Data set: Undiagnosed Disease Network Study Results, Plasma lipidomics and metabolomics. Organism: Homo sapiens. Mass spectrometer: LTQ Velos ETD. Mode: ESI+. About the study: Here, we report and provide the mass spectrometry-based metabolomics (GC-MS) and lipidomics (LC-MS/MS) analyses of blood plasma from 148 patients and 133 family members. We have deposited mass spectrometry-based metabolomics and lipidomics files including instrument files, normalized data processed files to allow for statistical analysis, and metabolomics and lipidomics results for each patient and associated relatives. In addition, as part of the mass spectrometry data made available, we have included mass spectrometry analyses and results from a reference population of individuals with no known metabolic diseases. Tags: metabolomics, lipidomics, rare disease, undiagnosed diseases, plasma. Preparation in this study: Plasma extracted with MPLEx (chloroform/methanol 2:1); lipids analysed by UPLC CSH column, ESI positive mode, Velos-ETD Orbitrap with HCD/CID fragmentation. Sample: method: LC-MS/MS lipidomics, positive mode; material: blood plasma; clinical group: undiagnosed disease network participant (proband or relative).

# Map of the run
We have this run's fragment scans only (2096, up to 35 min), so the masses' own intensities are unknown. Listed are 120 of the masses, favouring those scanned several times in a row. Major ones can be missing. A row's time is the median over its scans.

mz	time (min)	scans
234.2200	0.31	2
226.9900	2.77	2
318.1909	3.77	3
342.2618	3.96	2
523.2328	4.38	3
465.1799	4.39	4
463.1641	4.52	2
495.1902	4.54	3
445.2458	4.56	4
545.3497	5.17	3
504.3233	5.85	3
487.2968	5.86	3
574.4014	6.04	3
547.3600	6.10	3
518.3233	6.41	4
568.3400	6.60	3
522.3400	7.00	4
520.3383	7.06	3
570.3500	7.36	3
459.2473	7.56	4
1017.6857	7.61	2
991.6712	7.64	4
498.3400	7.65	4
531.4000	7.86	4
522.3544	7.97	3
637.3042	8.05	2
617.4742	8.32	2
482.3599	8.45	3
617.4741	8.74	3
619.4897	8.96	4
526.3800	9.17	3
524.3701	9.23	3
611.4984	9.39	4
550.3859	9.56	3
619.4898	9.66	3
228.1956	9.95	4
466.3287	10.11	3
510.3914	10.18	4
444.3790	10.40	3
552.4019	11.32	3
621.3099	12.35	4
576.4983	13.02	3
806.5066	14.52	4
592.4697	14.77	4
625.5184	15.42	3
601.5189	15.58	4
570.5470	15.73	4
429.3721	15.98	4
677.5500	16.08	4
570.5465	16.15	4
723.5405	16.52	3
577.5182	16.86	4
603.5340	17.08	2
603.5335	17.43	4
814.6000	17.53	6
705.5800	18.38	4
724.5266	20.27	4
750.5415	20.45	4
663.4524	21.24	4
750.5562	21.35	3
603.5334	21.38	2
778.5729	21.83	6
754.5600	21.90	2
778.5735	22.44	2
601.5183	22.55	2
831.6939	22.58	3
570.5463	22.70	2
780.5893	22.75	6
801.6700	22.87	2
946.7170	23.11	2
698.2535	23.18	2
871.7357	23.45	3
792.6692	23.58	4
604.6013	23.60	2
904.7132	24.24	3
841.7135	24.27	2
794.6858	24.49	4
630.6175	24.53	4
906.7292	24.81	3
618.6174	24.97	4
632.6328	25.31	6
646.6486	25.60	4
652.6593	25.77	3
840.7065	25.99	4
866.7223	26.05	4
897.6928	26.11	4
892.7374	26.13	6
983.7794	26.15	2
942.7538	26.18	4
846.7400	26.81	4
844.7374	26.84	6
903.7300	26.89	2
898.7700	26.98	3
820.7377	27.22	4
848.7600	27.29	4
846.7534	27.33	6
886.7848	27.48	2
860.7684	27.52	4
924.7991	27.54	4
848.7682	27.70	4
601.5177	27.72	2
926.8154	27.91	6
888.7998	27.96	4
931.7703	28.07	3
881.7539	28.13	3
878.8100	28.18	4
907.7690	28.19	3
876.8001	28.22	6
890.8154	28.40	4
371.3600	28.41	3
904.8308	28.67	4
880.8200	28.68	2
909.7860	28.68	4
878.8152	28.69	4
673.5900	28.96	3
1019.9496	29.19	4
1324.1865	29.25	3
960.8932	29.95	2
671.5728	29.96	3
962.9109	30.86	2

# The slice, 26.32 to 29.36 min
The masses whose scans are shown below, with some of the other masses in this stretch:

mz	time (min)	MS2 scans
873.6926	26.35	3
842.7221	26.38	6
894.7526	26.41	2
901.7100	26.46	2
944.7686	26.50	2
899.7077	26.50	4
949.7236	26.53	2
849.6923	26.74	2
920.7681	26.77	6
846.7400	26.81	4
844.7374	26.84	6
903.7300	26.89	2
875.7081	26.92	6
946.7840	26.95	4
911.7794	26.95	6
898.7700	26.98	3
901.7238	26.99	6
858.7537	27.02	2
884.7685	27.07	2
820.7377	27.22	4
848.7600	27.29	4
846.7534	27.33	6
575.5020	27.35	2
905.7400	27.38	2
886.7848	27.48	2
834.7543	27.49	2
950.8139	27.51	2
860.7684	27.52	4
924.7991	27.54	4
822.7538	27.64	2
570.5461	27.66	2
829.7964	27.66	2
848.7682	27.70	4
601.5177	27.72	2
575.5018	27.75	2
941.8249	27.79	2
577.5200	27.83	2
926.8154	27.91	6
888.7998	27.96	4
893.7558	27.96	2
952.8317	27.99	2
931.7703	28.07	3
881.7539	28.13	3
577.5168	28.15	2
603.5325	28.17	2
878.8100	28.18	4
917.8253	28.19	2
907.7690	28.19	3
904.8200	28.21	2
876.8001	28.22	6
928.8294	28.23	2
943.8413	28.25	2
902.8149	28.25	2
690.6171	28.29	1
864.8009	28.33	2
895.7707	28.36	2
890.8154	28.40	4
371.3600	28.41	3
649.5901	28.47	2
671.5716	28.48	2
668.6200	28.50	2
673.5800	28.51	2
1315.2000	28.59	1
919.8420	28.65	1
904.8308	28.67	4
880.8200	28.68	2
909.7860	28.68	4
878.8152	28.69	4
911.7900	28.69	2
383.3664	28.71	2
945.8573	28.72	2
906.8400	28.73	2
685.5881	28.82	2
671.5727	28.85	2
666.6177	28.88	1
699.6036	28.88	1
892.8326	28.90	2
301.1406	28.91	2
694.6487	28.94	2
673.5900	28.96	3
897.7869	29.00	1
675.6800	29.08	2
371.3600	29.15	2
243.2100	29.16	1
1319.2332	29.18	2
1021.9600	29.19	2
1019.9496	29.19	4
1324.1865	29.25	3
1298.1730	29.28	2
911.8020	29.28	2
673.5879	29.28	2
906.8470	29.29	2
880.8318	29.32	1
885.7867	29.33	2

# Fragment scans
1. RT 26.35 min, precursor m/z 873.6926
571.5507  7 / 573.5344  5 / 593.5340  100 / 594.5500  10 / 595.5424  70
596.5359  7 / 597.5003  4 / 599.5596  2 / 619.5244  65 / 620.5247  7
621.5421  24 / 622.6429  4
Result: The ion is C55H94NaO6+. A better scan would help confirm this.

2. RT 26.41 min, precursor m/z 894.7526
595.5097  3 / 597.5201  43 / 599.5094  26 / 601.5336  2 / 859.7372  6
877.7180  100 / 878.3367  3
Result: Ion formula probably C57H100NO6+.

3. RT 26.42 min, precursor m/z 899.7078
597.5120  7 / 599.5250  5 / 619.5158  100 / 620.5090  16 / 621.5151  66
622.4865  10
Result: Ion formula probably C57H96NaO6+. Another ion of the same compound would help confirm this.

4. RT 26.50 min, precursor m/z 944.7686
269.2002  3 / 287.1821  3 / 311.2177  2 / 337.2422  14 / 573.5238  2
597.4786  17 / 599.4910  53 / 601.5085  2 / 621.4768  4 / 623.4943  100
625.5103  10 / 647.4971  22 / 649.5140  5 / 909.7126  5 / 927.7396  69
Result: The ion is C61H102NO6+.

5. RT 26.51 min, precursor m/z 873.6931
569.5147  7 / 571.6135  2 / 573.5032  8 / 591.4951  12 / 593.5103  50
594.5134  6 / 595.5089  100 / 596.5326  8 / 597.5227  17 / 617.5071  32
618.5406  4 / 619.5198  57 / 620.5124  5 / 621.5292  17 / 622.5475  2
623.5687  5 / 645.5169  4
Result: Likely formula C55H94O6 ([M+Na]+, ion C55H94NaO6+). Class: Glycerolipids. A better scan would help confirm this.
Peak assignments:
- 569.5147 C35H69O5+
- 573.5032 C41H65O+
- 591.4951 C35H68NaO5+
- 593.5103 C35H70NaO5+
- 595.5089 C40H67O3+

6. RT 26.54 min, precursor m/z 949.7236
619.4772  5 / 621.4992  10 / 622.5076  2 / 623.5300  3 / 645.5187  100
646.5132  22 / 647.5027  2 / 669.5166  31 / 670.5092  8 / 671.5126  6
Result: The ion is C61H98NaO6+. A better scan would help confirm this.

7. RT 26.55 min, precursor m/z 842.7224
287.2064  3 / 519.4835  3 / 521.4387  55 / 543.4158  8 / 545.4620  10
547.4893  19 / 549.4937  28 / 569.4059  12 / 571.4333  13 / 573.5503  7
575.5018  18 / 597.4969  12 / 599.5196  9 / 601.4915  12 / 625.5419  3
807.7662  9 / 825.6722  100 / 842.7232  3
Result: Ion formula probably C53H96NO6+.

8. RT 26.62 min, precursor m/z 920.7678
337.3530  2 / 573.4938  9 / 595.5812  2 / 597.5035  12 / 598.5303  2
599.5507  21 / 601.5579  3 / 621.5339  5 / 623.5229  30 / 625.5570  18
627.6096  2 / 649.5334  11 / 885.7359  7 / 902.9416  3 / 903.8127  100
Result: Ion formula probably C59H102NO6+. Some main peaks are unassigned, so the spectrum may be mixed.

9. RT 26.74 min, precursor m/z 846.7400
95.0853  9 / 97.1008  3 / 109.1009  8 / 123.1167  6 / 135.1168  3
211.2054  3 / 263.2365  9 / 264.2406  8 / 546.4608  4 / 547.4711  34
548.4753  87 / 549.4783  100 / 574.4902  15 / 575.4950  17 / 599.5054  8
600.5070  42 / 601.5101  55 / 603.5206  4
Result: Fragments with one fitting formula: 123.1167 C9H15+, 109.1009 C8H13+, 95.0853 C7H11+.

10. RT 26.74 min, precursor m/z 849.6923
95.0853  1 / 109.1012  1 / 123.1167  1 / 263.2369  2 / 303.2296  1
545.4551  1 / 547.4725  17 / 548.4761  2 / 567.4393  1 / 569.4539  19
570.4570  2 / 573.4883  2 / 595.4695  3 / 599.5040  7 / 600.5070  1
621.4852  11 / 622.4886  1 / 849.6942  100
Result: Ion formula probably C53H94NaO6+.
Peak assignments:
- 95.0853 C7H11+
- 109.1012 C8H13+
- 123.1167 C9H15+
- 263.2369 C18H31O+
- 303.2296 C18H32NaO2+
- 547.4725 C35H63O4+
- 569.4539 C35H62NaO4+
- 573.4883 C37H65O4+
- 595.4695 C37H64NaO4+
- 599.5040 C39H67O4+
- 621.4852 C39H66NaO4+
- 849.6942 C53H94NaO6+ (precursor)

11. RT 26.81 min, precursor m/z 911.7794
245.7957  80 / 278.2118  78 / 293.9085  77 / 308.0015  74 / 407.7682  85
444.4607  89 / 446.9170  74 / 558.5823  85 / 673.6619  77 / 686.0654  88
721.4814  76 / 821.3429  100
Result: The ion is C57H103N2O6+. Another ion of the same compound would help confirm this.

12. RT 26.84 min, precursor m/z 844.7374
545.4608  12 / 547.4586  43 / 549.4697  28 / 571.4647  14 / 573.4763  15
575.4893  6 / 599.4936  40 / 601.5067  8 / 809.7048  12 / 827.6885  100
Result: The ion is C53H98NO6+. A better scan would help confirm this.

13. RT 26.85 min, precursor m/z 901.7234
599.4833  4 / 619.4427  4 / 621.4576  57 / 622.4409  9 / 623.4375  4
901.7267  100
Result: The ion is C57H98NaO6+. A better scan would help confirm this.

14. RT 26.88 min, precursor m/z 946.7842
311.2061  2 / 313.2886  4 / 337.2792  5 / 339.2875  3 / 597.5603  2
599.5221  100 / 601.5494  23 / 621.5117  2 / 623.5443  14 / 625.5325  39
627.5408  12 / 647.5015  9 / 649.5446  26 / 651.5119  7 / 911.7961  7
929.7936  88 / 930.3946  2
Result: The ion is C61H104NO6+.

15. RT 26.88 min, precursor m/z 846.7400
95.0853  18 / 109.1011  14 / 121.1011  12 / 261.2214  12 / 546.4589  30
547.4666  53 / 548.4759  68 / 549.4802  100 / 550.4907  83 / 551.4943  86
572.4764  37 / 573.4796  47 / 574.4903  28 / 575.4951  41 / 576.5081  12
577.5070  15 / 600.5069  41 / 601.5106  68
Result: Fragments with one fitting formula: 121.1011 C9H13+, 109.1011 C8H13+, 95.0853 C7H11+.

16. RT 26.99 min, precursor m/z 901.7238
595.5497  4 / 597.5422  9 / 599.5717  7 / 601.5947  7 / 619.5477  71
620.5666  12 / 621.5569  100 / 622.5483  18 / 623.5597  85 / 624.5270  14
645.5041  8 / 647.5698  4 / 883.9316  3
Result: Likely formula C57H98O6 ([M+Na]+, ion C57H98NaO6+). Class: Glycerolipids. A better scan would help confirm this.
Peak assignments:
- 599.5717 C39H76NaO2+
- 621.5569 C41H74NaO2+
- 645.5041 C38H70NaO6+

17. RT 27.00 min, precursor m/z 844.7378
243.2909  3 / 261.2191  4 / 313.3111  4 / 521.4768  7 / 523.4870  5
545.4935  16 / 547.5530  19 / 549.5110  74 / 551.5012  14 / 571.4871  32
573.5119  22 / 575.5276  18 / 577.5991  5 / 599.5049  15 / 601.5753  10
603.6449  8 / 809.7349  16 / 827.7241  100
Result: The ion is C53H98NO6+.

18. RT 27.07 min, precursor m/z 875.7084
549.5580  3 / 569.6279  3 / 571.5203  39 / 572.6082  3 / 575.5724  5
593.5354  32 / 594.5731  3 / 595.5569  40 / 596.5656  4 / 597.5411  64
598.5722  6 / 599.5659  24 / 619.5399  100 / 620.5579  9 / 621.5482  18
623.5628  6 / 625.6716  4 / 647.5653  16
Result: The ion is C55H96NaO6+. A better scan would help confirm this.

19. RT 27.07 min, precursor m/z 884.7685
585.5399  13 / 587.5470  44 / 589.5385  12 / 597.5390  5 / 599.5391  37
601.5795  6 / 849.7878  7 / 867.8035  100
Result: Ion formula probably C56H102NO6+.

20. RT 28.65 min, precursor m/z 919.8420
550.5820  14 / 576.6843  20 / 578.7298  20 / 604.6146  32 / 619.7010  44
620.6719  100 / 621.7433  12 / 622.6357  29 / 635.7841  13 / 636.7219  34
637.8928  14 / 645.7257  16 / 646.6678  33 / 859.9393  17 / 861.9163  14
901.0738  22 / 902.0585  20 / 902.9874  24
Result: Ion formula probably C57H111N2O6+. Another ion of the same compound would help confirm this.

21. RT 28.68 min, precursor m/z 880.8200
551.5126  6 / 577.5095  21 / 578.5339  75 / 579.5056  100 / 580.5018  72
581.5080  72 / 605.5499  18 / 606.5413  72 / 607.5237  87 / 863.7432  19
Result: Ion formula probably C55H108NO6+. What was isolated is the M+2 isotope of that ion.

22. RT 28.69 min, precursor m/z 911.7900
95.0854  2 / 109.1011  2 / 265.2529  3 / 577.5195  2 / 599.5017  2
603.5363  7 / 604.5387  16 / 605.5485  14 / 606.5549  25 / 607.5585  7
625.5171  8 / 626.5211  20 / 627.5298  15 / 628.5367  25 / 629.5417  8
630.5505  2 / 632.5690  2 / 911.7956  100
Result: Ion formula probably C57H106NaO6+. What was isolated is the M+2 isotope of that ion.

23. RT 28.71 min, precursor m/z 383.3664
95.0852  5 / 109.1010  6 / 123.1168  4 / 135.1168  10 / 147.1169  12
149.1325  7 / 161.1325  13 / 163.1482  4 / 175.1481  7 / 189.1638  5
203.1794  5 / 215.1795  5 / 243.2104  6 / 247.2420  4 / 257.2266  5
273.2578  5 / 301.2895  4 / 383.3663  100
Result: The ion is C28H47+. Class: Steroids and steroid derivatives.
Peak assignments:
- 95.0852 C7H11+
- 109.1010 C8H13+
- 123.1168 C9H15+
- 135.1168 C10H15+
- 147.1169 C11H15+
- 149.1325 C11H17+
- 161.1325 C12H17+
- 163.1482 C12H19+
- 175.1481 C13H19+
- 189.1638 C14H21+
- 203.1794 C15H23+
- 215.1795 C16H23+
- 243.2104 C18H27+
- 247.2420 C18H31+
- 257.2266 C19H29+
- 273.2578 C20H33+
- 301.2895 C22H37+ (loss of C6H10)
- 383.3663 C28H47+ (precursor)

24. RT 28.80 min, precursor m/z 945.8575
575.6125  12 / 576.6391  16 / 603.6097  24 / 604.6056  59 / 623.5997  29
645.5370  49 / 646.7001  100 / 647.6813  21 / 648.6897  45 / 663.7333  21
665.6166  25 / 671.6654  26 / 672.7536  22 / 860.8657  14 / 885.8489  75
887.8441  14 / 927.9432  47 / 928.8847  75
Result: Ion formula probably C59H113N2O6+. Another ion of the same compound would help confirm this.
Peak assignments:
- 575.6125 C40H79O+
- 623.5997 C43H77NO+•
- 647.6813 C43H87N2O+
- 665.6166 C41H81N2O4+
- 671.6654 C41H87N2O4+
- 885.8489 C58H111NO4+•
- 887.8441 C58H111O5+ (loss of CH2N2O)

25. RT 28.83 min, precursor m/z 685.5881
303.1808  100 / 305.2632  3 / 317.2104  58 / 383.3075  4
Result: The ion is C46H78NaO2+. A better scan would help confirm this. Some main peaks are unassigned, so the spectrum may be mixed.

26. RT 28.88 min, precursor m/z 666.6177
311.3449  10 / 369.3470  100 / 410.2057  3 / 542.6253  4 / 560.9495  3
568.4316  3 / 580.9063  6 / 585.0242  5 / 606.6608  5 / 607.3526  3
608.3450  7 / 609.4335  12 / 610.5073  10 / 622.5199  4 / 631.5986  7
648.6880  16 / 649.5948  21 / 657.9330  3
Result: Ion formula probably C45H80NO2+. Some main peaks are unassigned, so the spectrum may be mixed.

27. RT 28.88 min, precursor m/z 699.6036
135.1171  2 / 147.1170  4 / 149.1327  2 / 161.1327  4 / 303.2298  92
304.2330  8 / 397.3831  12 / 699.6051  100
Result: [M+Na]+ of C47H80O2; probably SE 29:1/18:2, CCCCCC=CCC=CCCCCCCCC(=O)OC1CCC2(C)C(=CCC3C2CCC2(C)C(C(C)CCC(CC)C(C)C)CCC32)C1 or a near isomer. Class: Steroids and steroid derivatives.
Peak assignments:
- 147.1170 C11H15+
- 161.1327 C12H17+
- 303.2298 C18H32NaO2+
- 397.3831 C29H49+
- 699.6051 C47H80NaO2+ (precursor)

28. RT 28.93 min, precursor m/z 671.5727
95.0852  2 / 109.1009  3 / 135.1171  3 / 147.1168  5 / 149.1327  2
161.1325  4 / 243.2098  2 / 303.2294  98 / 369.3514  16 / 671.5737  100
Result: C45H76O2, [M+Na]+: CE 18:2 or an isomer (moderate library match). Double-bond position and branching are not determined. (cholesteryl ester).
Peak assignments:
- 161.1325 C12H17+
- 303.2294 C18H32NaO2+
- 369.3514 C27H45+
- 671.5737 C45H76NaO2+ (precursor)

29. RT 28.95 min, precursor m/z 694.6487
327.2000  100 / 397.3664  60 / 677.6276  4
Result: Comes out with scan 27, and the two masses fit one molecule, C47H80O2, as [M+Na]+ there and [M+NH4]+ here. So this ion is probably C47H84NO2+.

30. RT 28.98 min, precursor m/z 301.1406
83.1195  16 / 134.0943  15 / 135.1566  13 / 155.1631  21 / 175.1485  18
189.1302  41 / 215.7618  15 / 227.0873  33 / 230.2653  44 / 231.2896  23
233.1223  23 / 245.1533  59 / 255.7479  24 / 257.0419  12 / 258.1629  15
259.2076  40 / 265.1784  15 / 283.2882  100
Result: Ion formula probably C16H22NaO4+. A better scan would help confirm this.

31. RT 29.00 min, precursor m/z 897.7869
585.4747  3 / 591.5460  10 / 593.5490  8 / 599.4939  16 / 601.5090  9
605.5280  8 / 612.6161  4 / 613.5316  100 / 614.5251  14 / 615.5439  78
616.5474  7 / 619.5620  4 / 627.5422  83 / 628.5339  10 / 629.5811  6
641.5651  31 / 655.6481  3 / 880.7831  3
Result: Ion formula probably C56H106NaO6+. A better scan would help confirm this.

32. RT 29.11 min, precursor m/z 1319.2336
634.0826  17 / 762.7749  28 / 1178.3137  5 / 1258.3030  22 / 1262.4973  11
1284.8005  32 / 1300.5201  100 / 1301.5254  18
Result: The ion is C90H160NO4+. Another ion of the same compound would help confirm this.

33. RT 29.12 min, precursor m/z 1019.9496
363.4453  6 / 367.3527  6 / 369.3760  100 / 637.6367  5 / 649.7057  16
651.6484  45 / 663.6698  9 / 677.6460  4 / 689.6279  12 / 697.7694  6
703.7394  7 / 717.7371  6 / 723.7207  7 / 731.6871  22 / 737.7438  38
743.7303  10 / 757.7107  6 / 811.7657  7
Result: Ion formula probably C72H123O2+. A better scan would help confirm this.

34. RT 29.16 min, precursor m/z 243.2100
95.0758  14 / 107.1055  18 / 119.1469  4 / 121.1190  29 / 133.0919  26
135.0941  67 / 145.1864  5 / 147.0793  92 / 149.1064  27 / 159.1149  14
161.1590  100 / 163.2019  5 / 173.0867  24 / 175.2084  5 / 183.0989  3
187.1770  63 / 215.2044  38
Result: Ion formula probably C18H27+. A better scan would help confirm this. Some main peaks are unassigned, so the spectrum may be mixed.

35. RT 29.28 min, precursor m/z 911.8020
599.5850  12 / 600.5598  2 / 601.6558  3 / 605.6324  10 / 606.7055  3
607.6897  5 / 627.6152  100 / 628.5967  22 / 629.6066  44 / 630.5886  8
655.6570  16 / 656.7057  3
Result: The ion is C57H108NaO6+. A better scan would help confirm this.

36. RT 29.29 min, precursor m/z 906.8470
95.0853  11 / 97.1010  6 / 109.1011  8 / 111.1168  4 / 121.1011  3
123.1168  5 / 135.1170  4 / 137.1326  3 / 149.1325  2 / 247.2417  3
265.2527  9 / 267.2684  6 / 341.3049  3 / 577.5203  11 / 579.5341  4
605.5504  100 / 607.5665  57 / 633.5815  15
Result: [M+NH4]+ of TG 54:1, C57H108O6 (rule-based lipid annotation). Only the total of carbons and double bonds is known.
Peak assignments:
- 95.0853 C7H11+
- 97.1010 C7H13+
- 109.1011 C8H13+
- 111.1168 C8H15+
- 123.1168 C9H15+
- 265.2527 C18H33O+
- 267.2684 C18H35O+
- 577.5203 C37H69O4+
- 605.5504 C39H73O4+
- 607.5665 C39H75O4+
- 633.5815 C41H77O4+

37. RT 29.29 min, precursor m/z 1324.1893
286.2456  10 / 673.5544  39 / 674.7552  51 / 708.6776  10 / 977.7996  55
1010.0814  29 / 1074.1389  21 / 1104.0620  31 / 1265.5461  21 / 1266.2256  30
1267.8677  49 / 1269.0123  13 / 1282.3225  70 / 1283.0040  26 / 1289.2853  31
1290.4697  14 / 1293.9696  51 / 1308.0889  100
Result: Ion formula probably C90H156NaO4+. Another ion of the same compound would help confirm this. Some main peaks are unassigned, so the spectrum may be mixed.

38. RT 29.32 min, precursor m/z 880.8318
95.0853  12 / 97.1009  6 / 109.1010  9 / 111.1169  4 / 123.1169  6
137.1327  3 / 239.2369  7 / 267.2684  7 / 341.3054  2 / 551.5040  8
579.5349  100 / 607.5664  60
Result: Level 3: TG 52:0 | C55H106O6 | [M+NH4]+.
Peak assignments:
- 95.0853 C7H11+
- 97.1009 C7H13+
- 109.1010 C8H13+
- 123.1169 C9H15+
- 239.2369 C16H31O+
- 267.2684 C18H35O+
- 551.5040 C35H67O4+
- 579.5349 C37H71O4+
- 607.5664 C39H75O4+

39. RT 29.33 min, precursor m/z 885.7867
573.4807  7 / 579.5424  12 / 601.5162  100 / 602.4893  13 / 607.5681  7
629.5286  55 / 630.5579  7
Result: Elutes with scan 38, and together they fit one molecule, C55H106O6, as [M+NH4]+ there and [M+Na]+ here. That would make the ion C55H106NaO6+.
Peak assignments:
- 601.5162 C37H70NaO4+

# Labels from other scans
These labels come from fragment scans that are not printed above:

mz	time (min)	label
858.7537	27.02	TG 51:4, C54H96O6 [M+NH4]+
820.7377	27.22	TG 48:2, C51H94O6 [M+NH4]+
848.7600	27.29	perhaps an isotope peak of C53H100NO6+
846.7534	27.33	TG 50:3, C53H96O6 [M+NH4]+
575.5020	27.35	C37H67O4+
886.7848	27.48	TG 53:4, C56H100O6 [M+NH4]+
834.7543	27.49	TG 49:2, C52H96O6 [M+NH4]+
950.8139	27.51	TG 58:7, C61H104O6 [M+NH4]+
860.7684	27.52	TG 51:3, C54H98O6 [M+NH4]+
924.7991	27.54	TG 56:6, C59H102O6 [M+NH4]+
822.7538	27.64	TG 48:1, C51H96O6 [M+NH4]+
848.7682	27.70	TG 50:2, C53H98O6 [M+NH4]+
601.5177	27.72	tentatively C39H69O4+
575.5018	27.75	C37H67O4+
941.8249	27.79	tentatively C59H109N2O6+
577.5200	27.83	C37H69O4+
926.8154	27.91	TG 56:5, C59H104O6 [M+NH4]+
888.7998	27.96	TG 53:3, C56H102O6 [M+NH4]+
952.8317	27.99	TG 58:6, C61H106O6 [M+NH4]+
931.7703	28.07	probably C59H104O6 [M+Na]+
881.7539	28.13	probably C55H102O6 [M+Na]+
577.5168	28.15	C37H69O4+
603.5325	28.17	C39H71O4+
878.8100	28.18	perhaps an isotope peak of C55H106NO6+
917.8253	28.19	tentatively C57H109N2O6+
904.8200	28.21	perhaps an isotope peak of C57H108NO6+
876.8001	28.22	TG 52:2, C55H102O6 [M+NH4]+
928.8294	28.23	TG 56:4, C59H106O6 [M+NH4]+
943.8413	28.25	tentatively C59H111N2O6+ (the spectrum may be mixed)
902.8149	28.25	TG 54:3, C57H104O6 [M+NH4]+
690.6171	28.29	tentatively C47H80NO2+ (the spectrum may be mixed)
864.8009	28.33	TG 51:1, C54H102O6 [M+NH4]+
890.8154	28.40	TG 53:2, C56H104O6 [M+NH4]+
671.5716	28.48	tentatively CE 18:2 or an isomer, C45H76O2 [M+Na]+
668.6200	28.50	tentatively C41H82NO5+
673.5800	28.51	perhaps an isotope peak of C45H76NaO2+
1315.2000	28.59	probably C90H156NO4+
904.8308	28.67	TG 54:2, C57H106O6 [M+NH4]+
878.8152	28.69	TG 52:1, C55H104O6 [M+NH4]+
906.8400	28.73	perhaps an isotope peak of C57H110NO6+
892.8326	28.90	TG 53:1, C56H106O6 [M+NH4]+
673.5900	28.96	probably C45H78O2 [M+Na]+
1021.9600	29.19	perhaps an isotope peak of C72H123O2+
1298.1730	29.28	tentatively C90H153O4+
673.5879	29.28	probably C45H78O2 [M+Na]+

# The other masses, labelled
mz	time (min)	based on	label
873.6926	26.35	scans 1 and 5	probably C55H94O6 [M+Na]+
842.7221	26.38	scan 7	tentatively C53H96NO6+
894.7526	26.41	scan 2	tentatively C57H100NO6+
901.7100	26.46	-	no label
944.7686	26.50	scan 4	probably C61H102NO6+
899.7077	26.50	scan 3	tentatively C57H96NaO6+
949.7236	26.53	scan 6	probably C61H98NaO6+
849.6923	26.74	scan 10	tentatively C53H94NaO6+
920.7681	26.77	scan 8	tentatively C59H102NO6+ (the spectrum may be mixed)
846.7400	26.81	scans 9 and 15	no label
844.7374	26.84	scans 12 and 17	probably C53H98NO6+
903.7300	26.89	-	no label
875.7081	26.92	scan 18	probably C55H96NaO6+
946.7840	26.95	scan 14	probably C61H104NO6+
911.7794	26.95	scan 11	probably C57H103N2O6+
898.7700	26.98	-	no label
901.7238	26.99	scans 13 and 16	probably C57H98O6 [M+Na]+
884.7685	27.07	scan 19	tentatively C56H102NO6+
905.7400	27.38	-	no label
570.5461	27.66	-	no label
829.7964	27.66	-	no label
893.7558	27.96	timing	probably [M+Na]+ of the molecule that gives 888.7998 (TG 53:3)
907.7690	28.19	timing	probably [M+Na]+ of the molecule that gives 902.8149 (TG 54:3)
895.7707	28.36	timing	probably [M+Na]+ of the molecule that gives 890.8154 (TG 53:2)
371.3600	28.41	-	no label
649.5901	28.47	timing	probably [M+H]+ of the molecule that gives 671.5716 (tentatively CE 18:2 or an isomer)
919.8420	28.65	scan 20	tentatively C57H111N2O6+
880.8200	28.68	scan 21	perhaps an isotope peak of C55H108NO6+
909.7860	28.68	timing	probably [M+Na]+ of the molecule that gives 904.8308 (TG 54:2)
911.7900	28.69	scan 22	perhaps an isotope peak of C57H106NaO6+
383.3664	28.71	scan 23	C28H47+
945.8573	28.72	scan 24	tentatively C59H113N2O6+
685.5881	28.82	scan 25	probably C46H78NaO2+ (the spectrum may be mixed)
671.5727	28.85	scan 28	tentatively CE 18:2 or an isomer, C45H76O2 [M+Na]+
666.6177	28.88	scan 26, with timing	probably [M+NH4]+ of the molecule that gives 671.5727 (tentatively CE 18:2 or an isomer)
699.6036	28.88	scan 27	likely SE 29:1/18:2 or an isomer, C47H80O2 [M+Na]+
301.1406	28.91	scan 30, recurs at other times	tentatively C16H22NaO4+ (perhaps background, or a peak's tail)
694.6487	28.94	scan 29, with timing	probably [M+NH4]+ of the molecule that gives 699.6036 (likely SE 29:1/18:2 or an isomer)
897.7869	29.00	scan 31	tentatively C56H106NaO6+
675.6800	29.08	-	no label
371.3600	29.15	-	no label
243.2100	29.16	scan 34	tentatively C18H27+ (the spectrum may be mixed)
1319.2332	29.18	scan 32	probably C90H160NO4+
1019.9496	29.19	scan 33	tentatively C72H123O2+
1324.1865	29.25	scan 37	tentatively C90H156NaO4+ (the spectrum may be mixed)
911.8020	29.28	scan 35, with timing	probably [M+Na]+ of the molecule that gives 906.8470 (TG 54:1)
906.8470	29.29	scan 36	TG 54:1, C57H108O6 [M+NH4]+
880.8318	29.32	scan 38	TG 52:0, C55H106O6 [M+NH4]+
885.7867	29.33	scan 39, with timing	probably [M+Na]+ of the molecule that gives 880.8318 (TG 52:0)

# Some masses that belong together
- At 27.96 min, 2 masses probably come from one molecule, TG 53:3 (C56H102O6): 888.7998 [M+NH4]+ and 893.7558 [M+Na]+.
- At 28.25 min, 2 masses probably come from one molecule, TG 54:3 (C57H104O6): 902.8149 [M+NH4]+ and 907.7690 [M+Na]+.
- At 28.40 min, 2 masses probably come from one molecule, TG 53:2 (C56H104O6): 890.8154 [M+NH4]+ and 895.7707 [M+Na]+.
- At 28.48 min, 2 masses probably come from one molecule, tentatively CE 18:2 or an isomer (C45H76O2): 671.5716 [M+Na]+ and 649.5901 [M+H]+.
- At 28.67 min, 2 masses probably come from one molecule, TG 54:2 (C57H106O6): 904.8308 [M+NH4]+ and 909.7860 [M+Na]+.
- At 28.85 min, 2 masses probably come from one molecule, tentatively CE 18:2 or an isomer (C45H76O2): 671.5727 [M+Na]+ and 666.6177 [M+NH4]+.
- At 28.88 min, 2 masses probably come from one molecule, likely SE 29:1/18:2 or an isomer (C47H80O2): 699.6036 [M+Na]+ and 694.6487 [M+NH4]+.
- At 29.29 min, 2 masses probably come from one molecule, TG 54:1 (C57H108O6): 906.8470 [M+NH4]+ and 911.8020 [M+Na]+.
- At 29.32 min, 2 masses probably come from one molecule, TG 52:0 (C55H106O6): 880.8318 [M+NH4]+ and 885.7867 [M+Na]+.